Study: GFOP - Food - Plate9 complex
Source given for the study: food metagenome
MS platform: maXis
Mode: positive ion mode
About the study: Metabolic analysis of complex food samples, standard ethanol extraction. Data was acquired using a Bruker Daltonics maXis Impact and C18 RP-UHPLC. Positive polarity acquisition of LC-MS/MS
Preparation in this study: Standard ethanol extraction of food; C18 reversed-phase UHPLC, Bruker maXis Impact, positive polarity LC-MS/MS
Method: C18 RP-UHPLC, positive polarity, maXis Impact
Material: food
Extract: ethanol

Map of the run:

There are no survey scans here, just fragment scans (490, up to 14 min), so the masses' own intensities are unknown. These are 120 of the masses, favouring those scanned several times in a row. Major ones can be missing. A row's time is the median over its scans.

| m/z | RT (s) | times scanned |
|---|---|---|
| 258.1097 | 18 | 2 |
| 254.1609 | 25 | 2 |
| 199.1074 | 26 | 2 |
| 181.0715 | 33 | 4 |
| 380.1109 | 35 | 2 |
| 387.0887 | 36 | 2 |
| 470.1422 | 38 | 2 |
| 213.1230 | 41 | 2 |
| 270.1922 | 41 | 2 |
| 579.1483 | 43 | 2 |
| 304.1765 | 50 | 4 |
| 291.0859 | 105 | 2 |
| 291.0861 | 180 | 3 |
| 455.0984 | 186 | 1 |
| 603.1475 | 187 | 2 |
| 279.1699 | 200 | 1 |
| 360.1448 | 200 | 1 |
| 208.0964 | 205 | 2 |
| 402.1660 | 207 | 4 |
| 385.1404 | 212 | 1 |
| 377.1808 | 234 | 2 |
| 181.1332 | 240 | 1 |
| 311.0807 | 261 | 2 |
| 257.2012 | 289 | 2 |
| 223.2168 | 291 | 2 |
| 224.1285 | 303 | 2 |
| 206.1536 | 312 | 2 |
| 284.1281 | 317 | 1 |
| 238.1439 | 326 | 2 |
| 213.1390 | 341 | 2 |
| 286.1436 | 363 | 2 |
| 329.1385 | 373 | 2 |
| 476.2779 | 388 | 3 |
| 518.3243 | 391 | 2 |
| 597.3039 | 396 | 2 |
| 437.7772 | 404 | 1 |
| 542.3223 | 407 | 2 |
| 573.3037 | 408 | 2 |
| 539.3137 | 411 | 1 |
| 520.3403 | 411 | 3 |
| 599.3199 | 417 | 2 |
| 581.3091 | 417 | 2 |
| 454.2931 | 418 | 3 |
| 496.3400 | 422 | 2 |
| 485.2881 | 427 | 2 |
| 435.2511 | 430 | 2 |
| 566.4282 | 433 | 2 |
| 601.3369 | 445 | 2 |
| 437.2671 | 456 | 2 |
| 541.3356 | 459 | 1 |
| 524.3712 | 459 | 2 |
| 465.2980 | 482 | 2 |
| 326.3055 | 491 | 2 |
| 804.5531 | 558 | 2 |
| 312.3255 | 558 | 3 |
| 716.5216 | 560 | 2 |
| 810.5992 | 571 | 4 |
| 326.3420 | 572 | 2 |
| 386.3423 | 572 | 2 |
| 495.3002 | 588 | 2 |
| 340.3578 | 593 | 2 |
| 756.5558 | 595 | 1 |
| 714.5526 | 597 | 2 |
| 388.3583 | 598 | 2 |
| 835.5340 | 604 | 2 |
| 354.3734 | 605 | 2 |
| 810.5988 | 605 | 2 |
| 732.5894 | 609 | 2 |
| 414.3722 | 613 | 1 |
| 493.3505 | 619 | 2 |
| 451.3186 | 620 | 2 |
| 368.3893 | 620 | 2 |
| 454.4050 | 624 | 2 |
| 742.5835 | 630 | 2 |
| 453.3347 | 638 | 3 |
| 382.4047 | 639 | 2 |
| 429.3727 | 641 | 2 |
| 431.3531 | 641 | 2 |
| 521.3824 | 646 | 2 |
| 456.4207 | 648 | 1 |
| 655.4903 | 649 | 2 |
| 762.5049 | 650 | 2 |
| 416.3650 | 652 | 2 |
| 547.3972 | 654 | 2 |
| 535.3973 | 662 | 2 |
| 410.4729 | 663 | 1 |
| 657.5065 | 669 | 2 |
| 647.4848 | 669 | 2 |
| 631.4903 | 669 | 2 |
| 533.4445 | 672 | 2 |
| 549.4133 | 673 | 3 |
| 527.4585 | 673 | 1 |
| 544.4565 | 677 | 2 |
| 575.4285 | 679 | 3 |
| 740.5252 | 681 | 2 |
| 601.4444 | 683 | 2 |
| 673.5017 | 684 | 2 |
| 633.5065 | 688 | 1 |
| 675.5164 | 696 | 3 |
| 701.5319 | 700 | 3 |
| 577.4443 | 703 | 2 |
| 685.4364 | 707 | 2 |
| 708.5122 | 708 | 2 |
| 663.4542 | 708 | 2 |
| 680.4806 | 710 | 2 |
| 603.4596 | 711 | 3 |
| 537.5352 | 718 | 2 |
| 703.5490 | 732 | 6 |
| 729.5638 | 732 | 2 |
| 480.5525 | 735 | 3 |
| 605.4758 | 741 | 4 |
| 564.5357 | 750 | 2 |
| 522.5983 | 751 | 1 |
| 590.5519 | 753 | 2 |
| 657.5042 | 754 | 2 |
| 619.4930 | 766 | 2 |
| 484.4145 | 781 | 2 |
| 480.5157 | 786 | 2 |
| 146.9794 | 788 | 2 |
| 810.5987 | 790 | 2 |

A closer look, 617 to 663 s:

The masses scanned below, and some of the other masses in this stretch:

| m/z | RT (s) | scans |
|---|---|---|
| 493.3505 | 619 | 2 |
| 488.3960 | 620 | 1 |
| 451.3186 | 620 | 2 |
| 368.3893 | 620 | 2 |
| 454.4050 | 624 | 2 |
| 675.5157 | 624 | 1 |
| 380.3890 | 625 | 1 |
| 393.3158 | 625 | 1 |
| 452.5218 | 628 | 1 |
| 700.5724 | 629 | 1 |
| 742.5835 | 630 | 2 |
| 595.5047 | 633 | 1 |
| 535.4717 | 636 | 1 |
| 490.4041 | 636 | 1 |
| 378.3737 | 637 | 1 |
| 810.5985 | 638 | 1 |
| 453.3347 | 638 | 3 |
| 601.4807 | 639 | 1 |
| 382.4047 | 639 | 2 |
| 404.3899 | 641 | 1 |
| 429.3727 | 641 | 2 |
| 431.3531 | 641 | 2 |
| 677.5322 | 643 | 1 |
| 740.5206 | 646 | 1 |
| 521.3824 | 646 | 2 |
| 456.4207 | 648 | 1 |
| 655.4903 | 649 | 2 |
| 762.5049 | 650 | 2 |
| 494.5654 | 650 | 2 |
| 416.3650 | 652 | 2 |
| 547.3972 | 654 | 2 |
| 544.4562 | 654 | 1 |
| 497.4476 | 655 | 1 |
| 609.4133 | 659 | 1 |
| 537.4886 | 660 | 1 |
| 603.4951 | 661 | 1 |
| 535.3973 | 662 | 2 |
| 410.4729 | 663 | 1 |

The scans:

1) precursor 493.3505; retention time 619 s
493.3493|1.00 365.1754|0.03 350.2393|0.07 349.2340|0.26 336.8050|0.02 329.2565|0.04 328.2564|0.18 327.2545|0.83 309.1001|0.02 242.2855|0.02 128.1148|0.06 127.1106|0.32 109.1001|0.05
The ion is C27H50NaO6+. A better scan would help confirm this.

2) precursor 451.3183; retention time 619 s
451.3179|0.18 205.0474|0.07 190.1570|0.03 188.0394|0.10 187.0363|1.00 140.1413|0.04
The ion is C28H44NaO3+. Confidence 0.95. Likely class: Prenol lipids. Another ion of the same compound would help confirm this.
Peaks: 187.0363 = C9H8NaO3+; 451.3179 = C28H44NaO3+ (precursor)

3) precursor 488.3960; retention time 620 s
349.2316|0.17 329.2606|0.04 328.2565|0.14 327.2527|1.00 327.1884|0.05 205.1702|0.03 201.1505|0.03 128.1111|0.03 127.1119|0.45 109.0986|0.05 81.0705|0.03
Ion formula probably C27H54NO6+.
Peaks: 127.1119 = C8H15O+; 327.2527 = C19H35O4+

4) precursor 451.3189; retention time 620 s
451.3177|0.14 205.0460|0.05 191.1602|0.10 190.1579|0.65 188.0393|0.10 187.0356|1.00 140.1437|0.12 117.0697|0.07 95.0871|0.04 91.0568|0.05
Ion formula probably C28H44NaO3+. Another ion of the same compound would help confirm this. Confidence 0.83.
Peaks: 117.0697 = C9H9+; 187.0356 = C9H8NaO3+; 451.3177 = C28H44NaO3+ (precursor)

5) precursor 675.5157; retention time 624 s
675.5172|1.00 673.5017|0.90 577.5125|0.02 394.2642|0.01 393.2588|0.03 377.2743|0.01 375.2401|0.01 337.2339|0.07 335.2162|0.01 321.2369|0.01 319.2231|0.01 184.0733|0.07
Ion formula probably C39H72NaO7+.

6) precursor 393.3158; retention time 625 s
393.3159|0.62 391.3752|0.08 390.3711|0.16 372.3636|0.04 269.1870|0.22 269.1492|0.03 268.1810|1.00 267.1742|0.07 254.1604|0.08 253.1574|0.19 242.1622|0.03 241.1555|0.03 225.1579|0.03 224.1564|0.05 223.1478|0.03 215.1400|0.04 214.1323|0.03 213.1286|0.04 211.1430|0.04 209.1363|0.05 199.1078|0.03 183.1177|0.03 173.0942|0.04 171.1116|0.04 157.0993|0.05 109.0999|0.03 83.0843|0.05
Tentative formulas, best first: C28H41O+, score 0.43. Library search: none.

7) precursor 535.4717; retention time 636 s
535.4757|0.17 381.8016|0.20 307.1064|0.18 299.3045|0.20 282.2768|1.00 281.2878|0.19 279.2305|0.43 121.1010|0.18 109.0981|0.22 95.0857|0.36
Low-mass fragments fit 121.1010 C9H13+, 95.0857 C7H11+. Formula: undetermined. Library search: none.

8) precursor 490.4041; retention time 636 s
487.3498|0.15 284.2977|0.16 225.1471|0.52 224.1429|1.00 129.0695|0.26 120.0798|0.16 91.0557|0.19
Low-mass fragments fit 129.0695 C10H9+, 120.0798 C8H10N+. Possible markers: 120.0798 (phenylalanine immonium). Formula: undetermined. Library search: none.

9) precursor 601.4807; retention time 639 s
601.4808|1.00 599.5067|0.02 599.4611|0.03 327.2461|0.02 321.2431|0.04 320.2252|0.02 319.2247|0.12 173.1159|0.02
Likely formula C36H66O5 ([M+Na]+, ion C36H66NaO5+). Confidence 0.83.
Peaks: 173.1159 = C9H17O3+; 601.4808 = C36H66NaO5+ (precursor)
Possible structures for C36H66O5 [M+Na]+ (probability): CCCCCCC(O)CC=CCCCCCCCC(=O)OC(=O)CCCCCCCC=CCC(O)CCCCCC, p=0.23; CCCCCCC(O)CC=CCCCCCCCC(=O)OC(CC=CCCCCCCCC(=O)O)CCCCCC, p=0.10; CCCCCCC(CC=CCCCCCCCC(=O)O)OC(CC=CCCCCCCCC(=O)O)CCCCCC, p=0.06; CCCCCC=CCC(CCCCCCCCC(=O)O)OC(CC=CCCCCC)CCCCCCCCC(=O)O, p=0.05; 10-[(Z)-10-hydroxyoctadec-12-enoyl]oxyoctadec-12-enoic acid, CCCCCC=CCC(O)CCCCCCCCC(=O)OC(CC=CCCCCC)CCCCCCCCC(=O)O, p=0.05; other, p=0.51

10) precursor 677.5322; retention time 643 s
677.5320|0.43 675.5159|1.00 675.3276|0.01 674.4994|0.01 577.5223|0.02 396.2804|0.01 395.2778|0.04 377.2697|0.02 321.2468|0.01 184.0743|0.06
Reads as inorganic or metal-containing ion. Confidence 0.80.

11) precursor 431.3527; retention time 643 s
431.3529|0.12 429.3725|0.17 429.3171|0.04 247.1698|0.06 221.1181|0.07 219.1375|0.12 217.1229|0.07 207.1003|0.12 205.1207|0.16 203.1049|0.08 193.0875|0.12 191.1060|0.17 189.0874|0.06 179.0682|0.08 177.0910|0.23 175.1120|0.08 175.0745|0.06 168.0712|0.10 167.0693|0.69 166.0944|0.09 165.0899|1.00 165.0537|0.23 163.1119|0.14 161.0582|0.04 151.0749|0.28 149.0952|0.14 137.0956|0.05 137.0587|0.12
Ion formula probably C28H47O3+. A better scan would help confirm this. Confidence 0.69.
Peaks: 137.0587 = C8H9O2+; 137.0956 = C9H13O+; 149.0952 = C10H13O+; 151.0749 = C9H11O2+; 161.0582 = C10H9O2+; 163.1119 = C11H15O+; 165.0537 = C9H9O3+; 165.0899 = C10H13O2+; 167.0693 = C9H11O3+; 175.0745 = C11H11O2+; 175.1120 = C12H15O+; 177.0910 = C11H13O2+; 191.1060 = C12H15O2+; 203.1049 = C13H15O2+; 205.1207 = C13H17O2+; 207.1003 = C12H15O3+; 219.1375 = C14H19O2+; 431.3529 = C28H47O3+ (precursor)
Possible structures for C28H46O3 [M+H]+ (probability): CC1=C(C)C2=C(CCC(C)(CCCC(C)CCCC(C)CCCC(C)C)O2)C(=O)C1=O, p=0.07; CC(=CCC1=C(O)C(C)=C(C)C(=O)C1=O)CCCC(C)CCCC(C)CCCC(C)C, p=0.04; Cc1c(O)cc2c(c1C)OC(C)(CCCC(C)CCCC(C)CCCC(C)C)CC2=O, p=0.03; other, p=0.86

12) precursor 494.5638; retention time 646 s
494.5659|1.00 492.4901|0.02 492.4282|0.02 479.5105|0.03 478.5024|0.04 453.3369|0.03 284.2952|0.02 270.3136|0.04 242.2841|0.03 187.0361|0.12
Ion formula probably C34H72N+. A better scan would help confirm this.

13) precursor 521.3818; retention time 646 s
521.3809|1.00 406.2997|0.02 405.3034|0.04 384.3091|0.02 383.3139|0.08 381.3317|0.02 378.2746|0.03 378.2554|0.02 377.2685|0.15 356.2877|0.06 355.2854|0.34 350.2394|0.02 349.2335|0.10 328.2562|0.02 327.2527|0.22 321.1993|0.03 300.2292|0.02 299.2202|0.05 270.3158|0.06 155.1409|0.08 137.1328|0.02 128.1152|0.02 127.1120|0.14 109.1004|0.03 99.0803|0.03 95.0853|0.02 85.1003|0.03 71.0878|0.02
The ion is C29H54NaO6+. A better scan would help confirm this.

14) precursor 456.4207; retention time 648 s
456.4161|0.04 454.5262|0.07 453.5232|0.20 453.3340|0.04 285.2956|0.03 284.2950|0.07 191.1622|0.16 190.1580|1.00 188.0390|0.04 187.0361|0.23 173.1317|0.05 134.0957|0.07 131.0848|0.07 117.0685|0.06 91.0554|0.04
Tentative formulas, best first: C31H54NO+, score 0.73. If right, neutral C31H53NO, [M+H]+. Under C31H54NO+: fragments: 284.2950 C18H38NO+, 190.1580 C13H20N+, 173.1317 C13H17+, 134.0957 C9H12N+, 131.0848 C10H11+, 117.0685 C9H9+. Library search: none.

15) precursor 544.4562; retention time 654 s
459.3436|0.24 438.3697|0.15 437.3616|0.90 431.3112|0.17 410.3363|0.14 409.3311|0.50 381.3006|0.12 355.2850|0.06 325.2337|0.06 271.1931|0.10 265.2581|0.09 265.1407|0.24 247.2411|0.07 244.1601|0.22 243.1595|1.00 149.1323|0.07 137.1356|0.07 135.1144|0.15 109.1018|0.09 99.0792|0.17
Ion formula probably C31H62NO6+. Some main peaks are unassigned, so the spectrum may be mixed.

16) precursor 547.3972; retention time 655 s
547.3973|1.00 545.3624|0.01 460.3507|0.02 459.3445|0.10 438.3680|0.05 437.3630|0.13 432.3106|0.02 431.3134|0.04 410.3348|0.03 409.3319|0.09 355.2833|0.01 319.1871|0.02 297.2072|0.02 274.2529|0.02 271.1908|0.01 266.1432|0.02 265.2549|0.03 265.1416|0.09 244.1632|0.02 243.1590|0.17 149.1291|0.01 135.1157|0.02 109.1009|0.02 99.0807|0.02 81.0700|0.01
Ion formula probably C31H56NaO6+.
Peaks: 81.0700 = C6H9+; 99.0807 = C6H11O+; 109.1009 = C8H13+; 135.1157 = C10H15+; 243.1590 = C13H23O4+; 265.1416 = C15H21O4+; 319.1871 = C17H28NaO4+; 355.2833 = C21H39O4+; 431.3134 = C25H44NaO4+; 437.3630 = C27H49O4+; 547.3973 = C31H56NaO6+ (precursor)

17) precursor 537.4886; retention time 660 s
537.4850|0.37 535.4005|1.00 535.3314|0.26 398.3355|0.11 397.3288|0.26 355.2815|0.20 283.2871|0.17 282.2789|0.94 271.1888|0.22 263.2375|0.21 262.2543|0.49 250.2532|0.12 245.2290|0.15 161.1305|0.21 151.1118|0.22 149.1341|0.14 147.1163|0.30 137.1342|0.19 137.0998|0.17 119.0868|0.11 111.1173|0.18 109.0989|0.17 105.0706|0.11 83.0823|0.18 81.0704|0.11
Low-mass fragments fit 151.1118 C10H15O+, 147.1163 C11H15+, 111.1173 C8H15+, 81.0704 C6H9+. Formula: undetermined. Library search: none.

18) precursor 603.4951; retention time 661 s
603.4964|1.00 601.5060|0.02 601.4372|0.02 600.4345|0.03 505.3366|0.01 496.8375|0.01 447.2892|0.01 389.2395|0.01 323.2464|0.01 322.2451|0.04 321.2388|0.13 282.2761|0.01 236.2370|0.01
Ion formula probably C36H68NaO5+. Confidence 0.58.
Peaks: 321.2388 = C18H34NaO3+; 603.4964 = C36H68NaO5+ (precursor)
Possible structures for C36H68O5 [M+Na]+ (probability): [(Z,12R)-12-hydroxyoctadec-9-enoyl] 12-hydroxyoctadecanoate, CCCCCCC(O)CC=CCCCCCCCC(=O)OC(=O)CCCCCCCCCCC(O)CCCCCC, p=0.12; 12-[(Z,12R)-12-hydroxyoctadec-9-enoyl]oxyoctadecanoic acid, CCCCCCC(O)CC=CCCCCCCCC(=O)OC(CCCCCC)CCCCCCCCCCC(=O)O, p=0.06; other, p=0.82

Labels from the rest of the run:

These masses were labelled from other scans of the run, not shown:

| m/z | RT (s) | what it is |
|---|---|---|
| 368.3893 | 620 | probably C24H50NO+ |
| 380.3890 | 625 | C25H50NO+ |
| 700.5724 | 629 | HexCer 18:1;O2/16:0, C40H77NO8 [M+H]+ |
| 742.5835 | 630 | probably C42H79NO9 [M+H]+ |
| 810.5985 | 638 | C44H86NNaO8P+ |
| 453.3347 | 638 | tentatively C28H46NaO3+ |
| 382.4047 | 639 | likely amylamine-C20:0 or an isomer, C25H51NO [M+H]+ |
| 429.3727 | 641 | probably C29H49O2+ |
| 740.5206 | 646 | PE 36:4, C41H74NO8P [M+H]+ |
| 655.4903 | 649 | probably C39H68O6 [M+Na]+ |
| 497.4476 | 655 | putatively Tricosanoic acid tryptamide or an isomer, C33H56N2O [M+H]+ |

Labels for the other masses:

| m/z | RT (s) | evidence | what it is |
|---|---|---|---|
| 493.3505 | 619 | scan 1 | probably C27H50NaO6+ |
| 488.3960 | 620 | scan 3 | tentatively C27H54NO6+ |
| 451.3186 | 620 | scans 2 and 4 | probably C28H44NaO3+ |
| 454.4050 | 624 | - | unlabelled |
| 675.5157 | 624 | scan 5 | tentatively C39H72NaO7+ |
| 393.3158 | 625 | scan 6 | unlabelled |
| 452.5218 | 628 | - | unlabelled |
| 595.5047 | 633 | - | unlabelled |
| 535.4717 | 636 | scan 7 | unlabelled |
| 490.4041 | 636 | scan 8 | unlabelled |
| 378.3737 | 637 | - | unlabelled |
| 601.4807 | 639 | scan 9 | probably C36H66O5 [M+Na]+ |
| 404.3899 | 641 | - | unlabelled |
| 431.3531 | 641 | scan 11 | tentatively C28H47O3+ |
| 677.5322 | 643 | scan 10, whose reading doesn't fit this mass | unlabelled |
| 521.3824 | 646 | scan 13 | probably C29H54NaO6+ |
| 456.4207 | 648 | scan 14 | unlabelled |
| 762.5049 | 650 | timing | probably [M+Na]+ of the molecule that gives 740.5206 (PE 36:4) |
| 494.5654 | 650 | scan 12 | tentatively C34H72N+ |
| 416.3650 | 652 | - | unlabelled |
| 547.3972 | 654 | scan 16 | tentatively C31H56NaO6+ |
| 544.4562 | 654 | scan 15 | tentatively C31H62NO6+ (the spectrum may be mixed) |
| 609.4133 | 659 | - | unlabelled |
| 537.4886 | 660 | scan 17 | unlabelled |
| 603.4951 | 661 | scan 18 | tentatively C36H68NaO5+ |
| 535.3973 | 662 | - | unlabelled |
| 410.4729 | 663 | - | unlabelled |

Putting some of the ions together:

- At 646 s, 2 masses probably come from one molecule, PE 36:4 (C41H74NO8P): 740.5206 [M+H]+ and 762.5049 [M+Na]+.